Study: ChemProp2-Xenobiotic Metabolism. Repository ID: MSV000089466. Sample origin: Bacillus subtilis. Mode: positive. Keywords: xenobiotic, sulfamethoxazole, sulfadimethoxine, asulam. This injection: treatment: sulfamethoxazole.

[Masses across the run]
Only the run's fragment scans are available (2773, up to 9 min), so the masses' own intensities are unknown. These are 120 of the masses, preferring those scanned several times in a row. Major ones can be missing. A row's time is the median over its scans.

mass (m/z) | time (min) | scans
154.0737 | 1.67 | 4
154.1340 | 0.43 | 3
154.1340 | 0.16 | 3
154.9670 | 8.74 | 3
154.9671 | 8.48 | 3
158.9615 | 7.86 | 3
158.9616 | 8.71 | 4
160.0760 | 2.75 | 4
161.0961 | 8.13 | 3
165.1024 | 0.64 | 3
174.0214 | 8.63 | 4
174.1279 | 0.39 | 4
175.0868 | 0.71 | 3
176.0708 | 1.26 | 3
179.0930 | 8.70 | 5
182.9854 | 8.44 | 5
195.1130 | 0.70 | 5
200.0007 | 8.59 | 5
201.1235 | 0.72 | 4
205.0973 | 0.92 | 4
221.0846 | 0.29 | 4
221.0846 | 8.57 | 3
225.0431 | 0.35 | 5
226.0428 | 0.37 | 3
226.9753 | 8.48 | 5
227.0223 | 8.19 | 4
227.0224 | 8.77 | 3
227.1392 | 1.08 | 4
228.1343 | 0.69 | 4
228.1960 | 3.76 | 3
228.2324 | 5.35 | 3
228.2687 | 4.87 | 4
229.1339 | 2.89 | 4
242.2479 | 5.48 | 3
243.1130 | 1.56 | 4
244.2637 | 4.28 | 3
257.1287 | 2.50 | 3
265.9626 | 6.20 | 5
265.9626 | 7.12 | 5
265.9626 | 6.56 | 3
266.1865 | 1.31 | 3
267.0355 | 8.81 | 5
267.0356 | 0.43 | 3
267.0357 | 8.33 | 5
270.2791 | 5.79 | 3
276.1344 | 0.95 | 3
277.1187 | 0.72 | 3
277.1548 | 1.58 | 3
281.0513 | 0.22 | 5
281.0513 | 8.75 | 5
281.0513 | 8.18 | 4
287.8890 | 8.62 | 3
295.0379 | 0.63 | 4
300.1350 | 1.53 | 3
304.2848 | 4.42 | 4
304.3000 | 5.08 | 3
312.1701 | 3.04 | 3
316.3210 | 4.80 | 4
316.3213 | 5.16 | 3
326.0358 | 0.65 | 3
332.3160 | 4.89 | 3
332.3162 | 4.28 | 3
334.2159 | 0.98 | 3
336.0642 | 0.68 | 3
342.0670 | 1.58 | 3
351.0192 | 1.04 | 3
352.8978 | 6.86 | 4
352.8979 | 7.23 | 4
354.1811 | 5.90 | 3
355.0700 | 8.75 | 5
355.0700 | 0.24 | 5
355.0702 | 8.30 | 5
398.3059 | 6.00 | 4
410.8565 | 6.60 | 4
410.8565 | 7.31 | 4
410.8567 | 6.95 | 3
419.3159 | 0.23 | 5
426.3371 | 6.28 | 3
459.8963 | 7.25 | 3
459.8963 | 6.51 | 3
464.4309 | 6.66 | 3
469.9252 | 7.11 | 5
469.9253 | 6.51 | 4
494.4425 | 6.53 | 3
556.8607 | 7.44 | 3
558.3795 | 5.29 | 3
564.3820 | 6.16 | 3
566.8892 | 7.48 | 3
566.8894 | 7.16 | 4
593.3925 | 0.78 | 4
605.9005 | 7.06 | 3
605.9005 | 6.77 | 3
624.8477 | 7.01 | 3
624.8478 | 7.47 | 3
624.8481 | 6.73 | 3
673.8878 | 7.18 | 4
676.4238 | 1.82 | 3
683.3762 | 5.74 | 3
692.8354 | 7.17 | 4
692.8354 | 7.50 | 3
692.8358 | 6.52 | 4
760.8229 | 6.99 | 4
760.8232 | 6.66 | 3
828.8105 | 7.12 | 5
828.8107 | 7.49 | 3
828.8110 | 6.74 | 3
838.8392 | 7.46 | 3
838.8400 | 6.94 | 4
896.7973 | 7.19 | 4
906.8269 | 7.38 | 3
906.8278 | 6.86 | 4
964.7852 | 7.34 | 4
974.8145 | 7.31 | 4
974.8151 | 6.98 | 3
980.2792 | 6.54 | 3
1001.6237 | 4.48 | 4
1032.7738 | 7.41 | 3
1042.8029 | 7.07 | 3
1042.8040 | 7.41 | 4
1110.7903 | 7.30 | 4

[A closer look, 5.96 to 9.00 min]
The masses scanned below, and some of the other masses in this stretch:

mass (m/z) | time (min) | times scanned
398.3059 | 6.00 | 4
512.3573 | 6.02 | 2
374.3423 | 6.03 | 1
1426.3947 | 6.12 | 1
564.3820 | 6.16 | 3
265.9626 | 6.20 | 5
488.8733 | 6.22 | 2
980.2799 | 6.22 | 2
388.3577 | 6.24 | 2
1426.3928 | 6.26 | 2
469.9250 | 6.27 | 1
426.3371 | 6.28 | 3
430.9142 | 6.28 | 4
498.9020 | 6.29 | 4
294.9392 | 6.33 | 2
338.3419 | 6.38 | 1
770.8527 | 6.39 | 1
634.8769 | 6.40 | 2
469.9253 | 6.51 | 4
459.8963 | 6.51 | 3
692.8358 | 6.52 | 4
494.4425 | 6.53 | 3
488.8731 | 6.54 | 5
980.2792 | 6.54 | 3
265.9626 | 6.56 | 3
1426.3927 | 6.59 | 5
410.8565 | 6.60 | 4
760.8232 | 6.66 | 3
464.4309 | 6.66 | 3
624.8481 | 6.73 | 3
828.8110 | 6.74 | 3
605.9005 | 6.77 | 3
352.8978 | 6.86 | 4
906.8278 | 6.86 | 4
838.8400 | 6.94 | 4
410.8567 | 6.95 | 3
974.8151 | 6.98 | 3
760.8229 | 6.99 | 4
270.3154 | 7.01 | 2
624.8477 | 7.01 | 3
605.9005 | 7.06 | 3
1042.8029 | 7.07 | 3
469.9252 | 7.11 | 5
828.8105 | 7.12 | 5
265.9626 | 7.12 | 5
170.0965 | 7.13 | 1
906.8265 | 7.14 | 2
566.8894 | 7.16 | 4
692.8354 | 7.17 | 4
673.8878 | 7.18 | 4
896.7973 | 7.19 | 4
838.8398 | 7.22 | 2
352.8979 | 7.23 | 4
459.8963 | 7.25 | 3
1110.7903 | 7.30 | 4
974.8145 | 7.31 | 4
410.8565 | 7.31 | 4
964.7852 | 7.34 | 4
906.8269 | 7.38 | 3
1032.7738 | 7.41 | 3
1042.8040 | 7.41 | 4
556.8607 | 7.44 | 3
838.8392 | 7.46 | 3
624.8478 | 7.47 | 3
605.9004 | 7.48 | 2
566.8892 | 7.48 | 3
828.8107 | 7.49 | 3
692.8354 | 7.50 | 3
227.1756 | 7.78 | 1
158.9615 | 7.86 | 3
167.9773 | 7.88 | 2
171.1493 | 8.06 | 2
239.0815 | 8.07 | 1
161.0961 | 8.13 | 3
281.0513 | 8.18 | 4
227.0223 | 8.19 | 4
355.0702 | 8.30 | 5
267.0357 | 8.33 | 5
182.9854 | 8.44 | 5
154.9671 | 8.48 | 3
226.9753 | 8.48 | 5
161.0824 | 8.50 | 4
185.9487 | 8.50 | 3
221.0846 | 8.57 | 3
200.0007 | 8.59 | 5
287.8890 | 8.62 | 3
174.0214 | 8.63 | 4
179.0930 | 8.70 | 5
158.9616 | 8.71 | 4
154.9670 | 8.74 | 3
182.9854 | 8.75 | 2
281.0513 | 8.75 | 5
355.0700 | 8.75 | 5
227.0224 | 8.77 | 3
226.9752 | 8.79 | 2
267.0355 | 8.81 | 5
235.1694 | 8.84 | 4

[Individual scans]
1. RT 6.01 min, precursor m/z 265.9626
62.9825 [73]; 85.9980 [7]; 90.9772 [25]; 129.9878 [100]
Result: Reads as inorganic or metal-containing ion. Estimated probability 0.80.

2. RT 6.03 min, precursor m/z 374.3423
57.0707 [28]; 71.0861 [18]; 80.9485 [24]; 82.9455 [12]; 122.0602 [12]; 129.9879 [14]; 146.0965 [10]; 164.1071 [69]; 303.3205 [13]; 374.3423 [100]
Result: Likely formula C25H43NO ([M+H]+, ion C25H44NO+). Estimated probability 0.89.
Assigned peaks:
  57.0707: C4H9+
  71.0861: C5H11+
  122.0602: C7H8NO+
  146.0965: C10H12N+
  164.1071: C10H14NO+
  374.3423: C25H44NO+ precursor

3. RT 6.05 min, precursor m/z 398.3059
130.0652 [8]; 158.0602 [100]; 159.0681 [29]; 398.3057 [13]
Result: Tentative composition C26H40NO2+. Estimated probability 0.60.
Assigned peaks:
  130.0652: C9H8N+
  158.0602: C10H8NO+
  159.0681: C10H9NO+•
  398.3057: C26H40NO2+ precursor
Possible structures for C26H39NO2 [M+H]+ (probability):
  5% CCCCCCCCCCCCCCCC(=O)OCc1ccc2cccnc2c1 (in silico)
  5% quinolin-4-ylmethyl hexadecanoate, CCCCCCCCCCCCCCCC(=O)OCc1ccnc2ccccc12
  90% none of these

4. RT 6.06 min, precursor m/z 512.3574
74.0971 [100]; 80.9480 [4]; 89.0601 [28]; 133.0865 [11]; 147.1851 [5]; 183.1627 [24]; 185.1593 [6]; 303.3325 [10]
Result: By mass alone: 133.0865 C6H13O3+, 89.0601 C4H9O2+. Commonly read as 89.0601 (polyethylene glycol unit), though other structures fit.

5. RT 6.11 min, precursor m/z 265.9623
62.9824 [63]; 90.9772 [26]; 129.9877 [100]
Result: Reads as inorganic or metal-containing ion. Estimated probability 0.80.

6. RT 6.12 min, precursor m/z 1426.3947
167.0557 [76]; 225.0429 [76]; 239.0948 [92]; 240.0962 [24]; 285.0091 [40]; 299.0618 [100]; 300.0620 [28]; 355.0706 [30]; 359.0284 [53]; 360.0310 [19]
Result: Reads as siloxane background ion. Estimated probability 0.95.

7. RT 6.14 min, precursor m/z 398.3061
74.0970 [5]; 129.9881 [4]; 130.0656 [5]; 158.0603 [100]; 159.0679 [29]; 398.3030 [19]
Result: Tentative composition C26H40NO2+. Estimated probability 0.60.
Assigned peaks:
  74.0970: C4H12N+
  130.0656: C9H8N+
  158.0603: C10H8NO+
  159.0679: C10H9NO+•
  398.3030: C26H40NO2+ precursor
Possible structures for C26H39NO2 [M+H]+ (probability):
  5% CCCCCCCCCCCCCCCC(=O)OCc1ccc2cccnc2c1 (in silico)
  5% quinolin-4-ylmethyl hexadecanoate, CCCCCCCCCCCCCCCC(=O)OCc1ccnc2ccccc12
  90% none of these

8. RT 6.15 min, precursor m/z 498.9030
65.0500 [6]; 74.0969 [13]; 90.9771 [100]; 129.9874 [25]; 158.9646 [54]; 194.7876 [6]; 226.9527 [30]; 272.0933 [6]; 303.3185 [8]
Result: Reads as salt cluster ion. Estimated probability 0.96.

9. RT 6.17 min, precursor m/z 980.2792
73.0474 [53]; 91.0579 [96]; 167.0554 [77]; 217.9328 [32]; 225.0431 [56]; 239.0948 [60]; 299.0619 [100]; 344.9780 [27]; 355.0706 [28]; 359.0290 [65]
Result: Reads as siloxane background ion. Estimated probability 0.95.

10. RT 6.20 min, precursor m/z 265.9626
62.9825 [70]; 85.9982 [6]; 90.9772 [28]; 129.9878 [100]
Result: Reads as inorganic or metal-containing ion. Estimated probability 0.80.

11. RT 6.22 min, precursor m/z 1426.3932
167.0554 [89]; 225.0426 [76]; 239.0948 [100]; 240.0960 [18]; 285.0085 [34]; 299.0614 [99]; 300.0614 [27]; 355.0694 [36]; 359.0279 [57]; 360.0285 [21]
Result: Reads as siloxane background ion. Estimated probability 0.95.

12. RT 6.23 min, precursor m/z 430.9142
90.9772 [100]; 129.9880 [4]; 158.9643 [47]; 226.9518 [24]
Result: Reads as salt cluster ion. Estimated probability 0.84.

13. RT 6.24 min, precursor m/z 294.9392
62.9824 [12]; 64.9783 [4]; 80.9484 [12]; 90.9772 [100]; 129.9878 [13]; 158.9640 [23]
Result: Reads as salt cluster ion. Estimated probability 0.80.

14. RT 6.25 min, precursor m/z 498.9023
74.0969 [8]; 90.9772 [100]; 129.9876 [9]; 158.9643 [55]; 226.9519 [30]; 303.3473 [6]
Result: Reads as salt cluster ion. Estimated probability 0.96.

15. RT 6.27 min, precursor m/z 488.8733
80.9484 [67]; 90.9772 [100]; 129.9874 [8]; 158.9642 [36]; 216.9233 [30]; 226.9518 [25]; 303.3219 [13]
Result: Reads as inorganic or metal-containing ion. Estimated probability 0.80.

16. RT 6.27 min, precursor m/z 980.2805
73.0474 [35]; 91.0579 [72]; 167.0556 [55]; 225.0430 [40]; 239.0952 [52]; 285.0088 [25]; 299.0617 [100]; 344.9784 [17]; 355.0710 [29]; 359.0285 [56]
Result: Reads as siloxane background ion. Estimated probability 0.95.

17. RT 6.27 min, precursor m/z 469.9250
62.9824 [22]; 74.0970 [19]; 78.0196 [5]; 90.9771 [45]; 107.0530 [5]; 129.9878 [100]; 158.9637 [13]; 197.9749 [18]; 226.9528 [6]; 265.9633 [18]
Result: Reads as inorganic or metal-containing ion. Estimated probability 0.80.

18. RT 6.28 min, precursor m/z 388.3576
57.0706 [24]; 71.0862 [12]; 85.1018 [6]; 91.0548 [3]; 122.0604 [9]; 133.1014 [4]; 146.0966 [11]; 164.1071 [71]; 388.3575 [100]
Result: Likely formula C26H45NO ([M+H]+, ion C26H46NO+). Estimated probability 0.74.
Assigned peaks:
  57.0706: C4H9+
  71.0862: C5H11+
  85.1018: C6H13+
  91.0548: C7H7+
  122.0604: C7H8NO+
  133.1014: C10H13+
  146.0966: C10H12N+
  164.1071: C10H14NO+
  388.3575: C26H46NO+ precursor

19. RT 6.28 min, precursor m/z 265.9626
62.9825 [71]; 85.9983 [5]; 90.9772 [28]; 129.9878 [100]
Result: Reads as inorganic or metal-containing ion. Estimated probability 0.80.

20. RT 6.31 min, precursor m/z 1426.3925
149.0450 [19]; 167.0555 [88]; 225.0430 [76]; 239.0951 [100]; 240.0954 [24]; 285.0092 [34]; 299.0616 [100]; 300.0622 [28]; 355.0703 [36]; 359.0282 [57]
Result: Reads as siloxane background ion. Estimated probability 0.95.

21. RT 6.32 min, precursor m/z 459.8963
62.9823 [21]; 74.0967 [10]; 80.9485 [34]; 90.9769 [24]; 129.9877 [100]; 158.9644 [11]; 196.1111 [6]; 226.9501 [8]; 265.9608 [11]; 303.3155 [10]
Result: Reads as inorganic or metal-containing ion. Estimated probability 0.80.

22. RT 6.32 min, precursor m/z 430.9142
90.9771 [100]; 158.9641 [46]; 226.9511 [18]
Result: Reads as salt cluster ion. Estimated probability 0.84.

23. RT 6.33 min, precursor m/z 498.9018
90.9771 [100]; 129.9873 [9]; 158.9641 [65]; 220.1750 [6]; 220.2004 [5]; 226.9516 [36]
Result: Reads as salt cluster ion. Estimated probability 0.96.

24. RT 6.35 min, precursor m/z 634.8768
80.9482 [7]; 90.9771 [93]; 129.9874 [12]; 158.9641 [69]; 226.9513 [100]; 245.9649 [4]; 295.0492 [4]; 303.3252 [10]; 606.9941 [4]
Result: Reads as salt cluster ion. Estimated probability 0.80.

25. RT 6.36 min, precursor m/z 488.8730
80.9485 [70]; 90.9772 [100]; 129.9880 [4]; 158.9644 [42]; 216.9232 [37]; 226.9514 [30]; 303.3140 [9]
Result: Reads as inorganic or metal-containing ion. Estimated probability 0.80.

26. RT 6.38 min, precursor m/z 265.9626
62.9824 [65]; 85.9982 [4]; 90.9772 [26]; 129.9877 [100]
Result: Reads as inorganic or metal-containing ion. Estimated probability 0.80.

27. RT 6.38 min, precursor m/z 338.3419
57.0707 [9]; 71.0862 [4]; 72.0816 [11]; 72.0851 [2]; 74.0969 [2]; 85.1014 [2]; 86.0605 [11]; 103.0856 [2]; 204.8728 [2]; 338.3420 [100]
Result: Likely formula C22H43NO ([M+H]+, ion C22H44NO+). Estimated probability 0.78.
Assigned peaks:
  57.0707: C4H9+
  71.0862: C5H11+
  72.0816: C4H10N+
  74.0969: C4H12N+
  85.1014: C6H13+
  86.0605: C4H8NO+
  338.3420: C22H44NO+ precursor
Possible structures for C22H43NO [M+H]+ (probability):
  6% 2-methyl-N-octadecylprop-2-enamide, C=C(C)C(=O)NCCCCCCCCCCCCCCCCCC
  5% 2-methyl-N-(16-methylheptadecyl)prop-2-enamide, C=C(C)C(=O)NCCCCCCCCCCCCCCCC(C)C
  89% none of these

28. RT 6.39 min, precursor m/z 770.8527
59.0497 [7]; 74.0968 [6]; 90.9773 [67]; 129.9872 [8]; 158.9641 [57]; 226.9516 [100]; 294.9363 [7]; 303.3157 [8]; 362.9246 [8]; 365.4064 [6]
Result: By mass alone: 74.0968 C4H12N+, 59.0497 C3H7O+.

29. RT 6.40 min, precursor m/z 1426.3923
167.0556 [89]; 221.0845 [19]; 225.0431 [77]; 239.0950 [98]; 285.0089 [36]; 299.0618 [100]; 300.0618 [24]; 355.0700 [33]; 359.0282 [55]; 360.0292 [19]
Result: Reads as siloxane background ion. Estimated probability 0.95.

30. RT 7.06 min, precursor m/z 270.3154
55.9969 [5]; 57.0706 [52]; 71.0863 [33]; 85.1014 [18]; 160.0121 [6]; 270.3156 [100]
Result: Ion formula C18H40N+; adduct and structure open. Estimated probability 1.00. Class: Organonitrogen compounds.
Assigned peaks:
  57.0706: C4H9+
  71.0863: C5H11+ (loss of C13H29N)
  85.1014: C6H13+ (loss of C12H27N)
  270.3156: C18H40N+ precursor

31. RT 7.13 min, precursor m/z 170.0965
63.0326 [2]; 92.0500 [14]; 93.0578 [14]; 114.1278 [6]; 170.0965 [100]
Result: Ion formula C12H12N+; adduct and structure open. Estimated probability 1.00. Class: Benzene and substituted derivatives.
Assigned peaks:
  92.0500: C6H6N+ (loss of C6H6)
  93.0578: C6H7N+•
  170.0965: C12H12N+ precursor

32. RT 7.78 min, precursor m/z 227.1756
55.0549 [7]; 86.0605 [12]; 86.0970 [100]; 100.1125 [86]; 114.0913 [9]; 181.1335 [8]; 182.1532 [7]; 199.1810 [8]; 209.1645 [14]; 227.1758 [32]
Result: Ion formula C12H23N2O2+; adduct and structure open. Estimated probability 0.99.
Assigned peaks:
  55.0549: C4H7+ (loss of C8H16N2O2)
  86.0605: C4H8NO+ (loss of C8H15NO)
  86.0970: C5H12N+ (loss of C7H11NO2)
  100.1125: C6H14N+ (loss of C6H9NO2)
  114.0913: C6H12NO+ (loss of C6H11NO)
  181.1335: C10H17N2O+ (loss of C2H6O)
  199.1810: C11H23N2O+ (loss of CO)
  209.1645: C12H21N2O+ (loss of H2O)
  227.1758: C12H23N2O2+ precursor

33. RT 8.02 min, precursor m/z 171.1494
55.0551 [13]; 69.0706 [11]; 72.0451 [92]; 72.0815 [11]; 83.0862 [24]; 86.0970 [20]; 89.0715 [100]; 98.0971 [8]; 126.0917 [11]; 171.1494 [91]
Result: Likely formula C9H18N2O ([M+H]+, ion C9H19N2O+). Estimated probability 0.94.
Assigned peaks:
  55.0551: C4H7+ (loss of C5H12N2O)
  69.0706: C5H9+ (loss of C4H10N2O)
  72.0451: C3H6NO+ (loss of C6H13N)
  72.0815: C4H10N+ (loss of C5H9NO)
  83.0862: C6H11+ (loss of C3H8N2O)
  86.0970: C5H12N+ (loss of C4H7NO)
  89.0715: C3H9N2O+ (loss of C6H10)
  98.0971: C6H12N+ (loss of C3H7NO)
  126.0917: C7H12NO+ (loss of C2H7N)
  171.1494: C9H19N2O+ precursor
Possible structures for C9H18N2O [M+H]+ (probability):
  19% 3-Cyclohexyl-1,1-dimethylurea, CN(C)C(=O)NC1CCCCC1
  81% none of these

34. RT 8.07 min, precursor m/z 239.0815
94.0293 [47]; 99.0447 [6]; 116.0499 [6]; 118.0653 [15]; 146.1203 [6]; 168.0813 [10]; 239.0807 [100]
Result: Likely formula C14H10N2O2 ([M+H]+, ion C14H11N2O2+). Estimated probability 0.97.
Assigned peaks:
  94.0293: C5H4NO+ (loss of C9H7NO)
  116.0499: C8H6N+ (loss of C6H5NO2)
  118.0653: C8H8N+ (loss of C6H3NO2)
  168.0813: C12H10N+ (loss of C2HNO2)
  239.0807: C14H11N2O2+ precursor

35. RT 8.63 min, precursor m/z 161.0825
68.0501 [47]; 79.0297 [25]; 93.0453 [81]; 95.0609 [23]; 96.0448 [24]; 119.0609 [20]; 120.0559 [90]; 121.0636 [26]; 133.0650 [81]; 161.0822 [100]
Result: Ion formula C8H9N4+; adduct and structure open. Estimated probability 1.00.
Assigned peaks:
  68.0501: C4H6N+ (loss of C4H3N3)
  79.0297: C4H3N2+ (loss of C4H6N2)
  93.0453: C5H5N2+ (loss of C3H4N2)
  95.0609: C5H7N2+ (loss of C3H2N2)
  119.0609: C7H7N2+ (loss of CH2N2)
  120.0559: C6H6N3+ (loss of C2H3N)
  121.0636: C6H7N3+•
  161.0822: C8H9N4+ precursor

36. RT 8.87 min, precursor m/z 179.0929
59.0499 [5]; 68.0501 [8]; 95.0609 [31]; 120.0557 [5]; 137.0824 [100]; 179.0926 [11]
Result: Ion formula C8H11N4O+; adduct and structure open. Estimated probability 1.00.
Assigned peaks:
  59.0499: C3H7O+ (loss of C5H4N4)
  68.0501: C4H6N+ (loss of C4H5N3O)
  95.0609: C5H7N2+ (loss of C3H4N2O)
  120.0557: C6H6N3+ (loss of C2H5NO)
  137.0824: C6H9N4+ (loss of C2H2O)
  179.0926: C8H11N4O+ precursor

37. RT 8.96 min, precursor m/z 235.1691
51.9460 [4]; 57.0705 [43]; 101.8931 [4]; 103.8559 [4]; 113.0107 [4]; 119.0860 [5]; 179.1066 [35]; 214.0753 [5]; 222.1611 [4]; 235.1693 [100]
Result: Likely formula C15H22O2 ([M+H]+, ion C15H23O2+). Estimated probability 0.96.
Assigned peaks:
  57.0705: C4H9+ (loss of C11H14O2)
  119.0860: C9H11+ (loss of C6H12O2)
  179.1066: C11H15O2+ (loss of C4H8)
  235.1693: C15H23O2+ precursor
Possible structures for C15H22O2 [M+H]+ (probability):
  41% 3,5-Ditert-butyl-4-hydroxybenzaldehyde, CC(C)(C)c1cc(C=O)cc(C(C)(C)C)c1O
  3% 3,5-Di-tert-butylsalicylaldehyde, CC(C)(C)c1cc(C=O)c(O)c(C(C)(C)C)c1
  56% none of these

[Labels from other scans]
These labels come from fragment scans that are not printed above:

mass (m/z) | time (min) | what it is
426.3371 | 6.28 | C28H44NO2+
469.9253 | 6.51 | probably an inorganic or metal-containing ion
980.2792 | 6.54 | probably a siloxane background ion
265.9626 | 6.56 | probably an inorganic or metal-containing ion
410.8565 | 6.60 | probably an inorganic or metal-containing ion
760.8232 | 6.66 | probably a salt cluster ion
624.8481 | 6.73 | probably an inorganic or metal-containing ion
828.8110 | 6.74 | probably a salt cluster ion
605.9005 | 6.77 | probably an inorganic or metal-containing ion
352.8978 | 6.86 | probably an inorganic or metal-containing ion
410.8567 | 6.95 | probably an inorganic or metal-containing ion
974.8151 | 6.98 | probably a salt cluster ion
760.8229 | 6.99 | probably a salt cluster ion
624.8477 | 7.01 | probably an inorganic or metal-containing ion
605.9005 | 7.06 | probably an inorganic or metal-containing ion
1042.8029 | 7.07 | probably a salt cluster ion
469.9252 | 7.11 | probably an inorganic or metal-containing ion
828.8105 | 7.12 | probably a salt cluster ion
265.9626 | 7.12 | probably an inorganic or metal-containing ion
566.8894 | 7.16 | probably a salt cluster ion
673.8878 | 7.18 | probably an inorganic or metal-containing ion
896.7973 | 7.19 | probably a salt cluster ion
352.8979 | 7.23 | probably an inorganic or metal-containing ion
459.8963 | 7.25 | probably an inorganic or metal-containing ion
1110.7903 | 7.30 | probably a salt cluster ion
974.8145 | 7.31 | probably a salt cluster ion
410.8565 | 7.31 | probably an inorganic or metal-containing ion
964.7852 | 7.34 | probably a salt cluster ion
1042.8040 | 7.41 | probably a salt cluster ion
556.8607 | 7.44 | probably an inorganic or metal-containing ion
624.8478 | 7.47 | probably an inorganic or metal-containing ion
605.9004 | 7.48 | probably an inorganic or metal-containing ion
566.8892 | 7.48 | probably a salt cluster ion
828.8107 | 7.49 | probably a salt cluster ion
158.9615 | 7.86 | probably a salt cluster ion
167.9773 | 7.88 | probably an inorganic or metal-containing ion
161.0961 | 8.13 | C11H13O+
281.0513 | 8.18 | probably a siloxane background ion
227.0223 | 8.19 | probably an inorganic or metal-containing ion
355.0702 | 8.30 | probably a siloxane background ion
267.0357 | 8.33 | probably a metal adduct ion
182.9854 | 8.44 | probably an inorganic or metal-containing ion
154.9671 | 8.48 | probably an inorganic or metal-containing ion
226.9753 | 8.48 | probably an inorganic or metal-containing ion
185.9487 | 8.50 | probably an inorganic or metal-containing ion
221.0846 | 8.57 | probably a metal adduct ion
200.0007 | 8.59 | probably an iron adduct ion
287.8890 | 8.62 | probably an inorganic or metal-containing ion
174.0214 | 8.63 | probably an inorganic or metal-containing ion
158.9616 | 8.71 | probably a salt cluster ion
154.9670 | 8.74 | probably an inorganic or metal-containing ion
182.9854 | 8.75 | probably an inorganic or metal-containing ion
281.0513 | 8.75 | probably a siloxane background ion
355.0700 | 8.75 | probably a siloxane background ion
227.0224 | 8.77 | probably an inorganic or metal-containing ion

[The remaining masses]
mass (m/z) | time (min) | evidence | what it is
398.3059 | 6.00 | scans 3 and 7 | tentatively C26H40NO2+
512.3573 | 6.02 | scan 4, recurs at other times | unassigned (perhaps background, or a peak's tail)
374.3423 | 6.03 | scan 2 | probably C25H43NO [M+H]+
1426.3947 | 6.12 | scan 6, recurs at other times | probably a siloxane background ion (perhaps background, or a peak's tail)
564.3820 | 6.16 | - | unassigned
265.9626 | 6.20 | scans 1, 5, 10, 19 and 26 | probably an inorganic or metal-containing ion
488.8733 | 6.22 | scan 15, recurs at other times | probably an inorganic or metal-containing ion (perhaps background, or a peak's tail)
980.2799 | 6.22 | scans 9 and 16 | probably a siloxane background ion
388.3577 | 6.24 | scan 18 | probably C26H45NO [M+H]+
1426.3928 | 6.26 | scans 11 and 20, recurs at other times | probably a siloxane background ion (perhaps background, or a peak's tail)
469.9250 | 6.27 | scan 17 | probably an inorganic or metal-containing ion
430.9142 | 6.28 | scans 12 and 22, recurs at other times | probably a salt cluster ion (perhaps background, or a peak's tail)
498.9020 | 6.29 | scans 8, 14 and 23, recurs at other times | probably a salt cluster ion (perhaps background, or a peak's tail)
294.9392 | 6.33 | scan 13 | probably a salt cluster ion
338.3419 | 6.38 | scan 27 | probably C22H43NO [M+H]+
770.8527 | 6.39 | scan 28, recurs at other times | unassigned (perhaps background, or a peak's tail)
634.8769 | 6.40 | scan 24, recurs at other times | probably a salt cluster ion (perhaps background, or a peak's tail)
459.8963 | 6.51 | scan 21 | probably an inorganic or metal-containing ion
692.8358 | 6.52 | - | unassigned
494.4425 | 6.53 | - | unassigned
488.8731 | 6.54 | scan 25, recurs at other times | probably an inorganic or metal-containing ion (perhaps background, or a peak's tail)
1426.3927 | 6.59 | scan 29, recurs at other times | probably a siloxane background ion (perhaps background, or a peak's tail)
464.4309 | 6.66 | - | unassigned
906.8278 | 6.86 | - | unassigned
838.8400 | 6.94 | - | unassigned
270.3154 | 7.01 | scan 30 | C18H40N+
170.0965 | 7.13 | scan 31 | C12H12N+
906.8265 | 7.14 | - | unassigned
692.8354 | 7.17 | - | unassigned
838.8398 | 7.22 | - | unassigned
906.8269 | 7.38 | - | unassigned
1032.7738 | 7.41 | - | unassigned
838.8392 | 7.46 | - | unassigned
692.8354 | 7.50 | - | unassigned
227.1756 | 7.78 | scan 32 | C12H23N2O2+
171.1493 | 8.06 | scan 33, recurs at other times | probably C9H18N2O [M+H]+ (perhaps background, or a peak's tail)
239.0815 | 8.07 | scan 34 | probably C14H10N2O2 [M+H]+
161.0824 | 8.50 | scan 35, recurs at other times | C8H9N4+ (perhaps background, or a peak's tail)
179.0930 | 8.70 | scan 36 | C8H11N4O+
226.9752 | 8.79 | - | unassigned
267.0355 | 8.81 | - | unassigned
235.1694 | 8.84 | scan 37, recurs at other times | probably C15H22O2 [M+H]+ (perhaps background, or a peak's tail)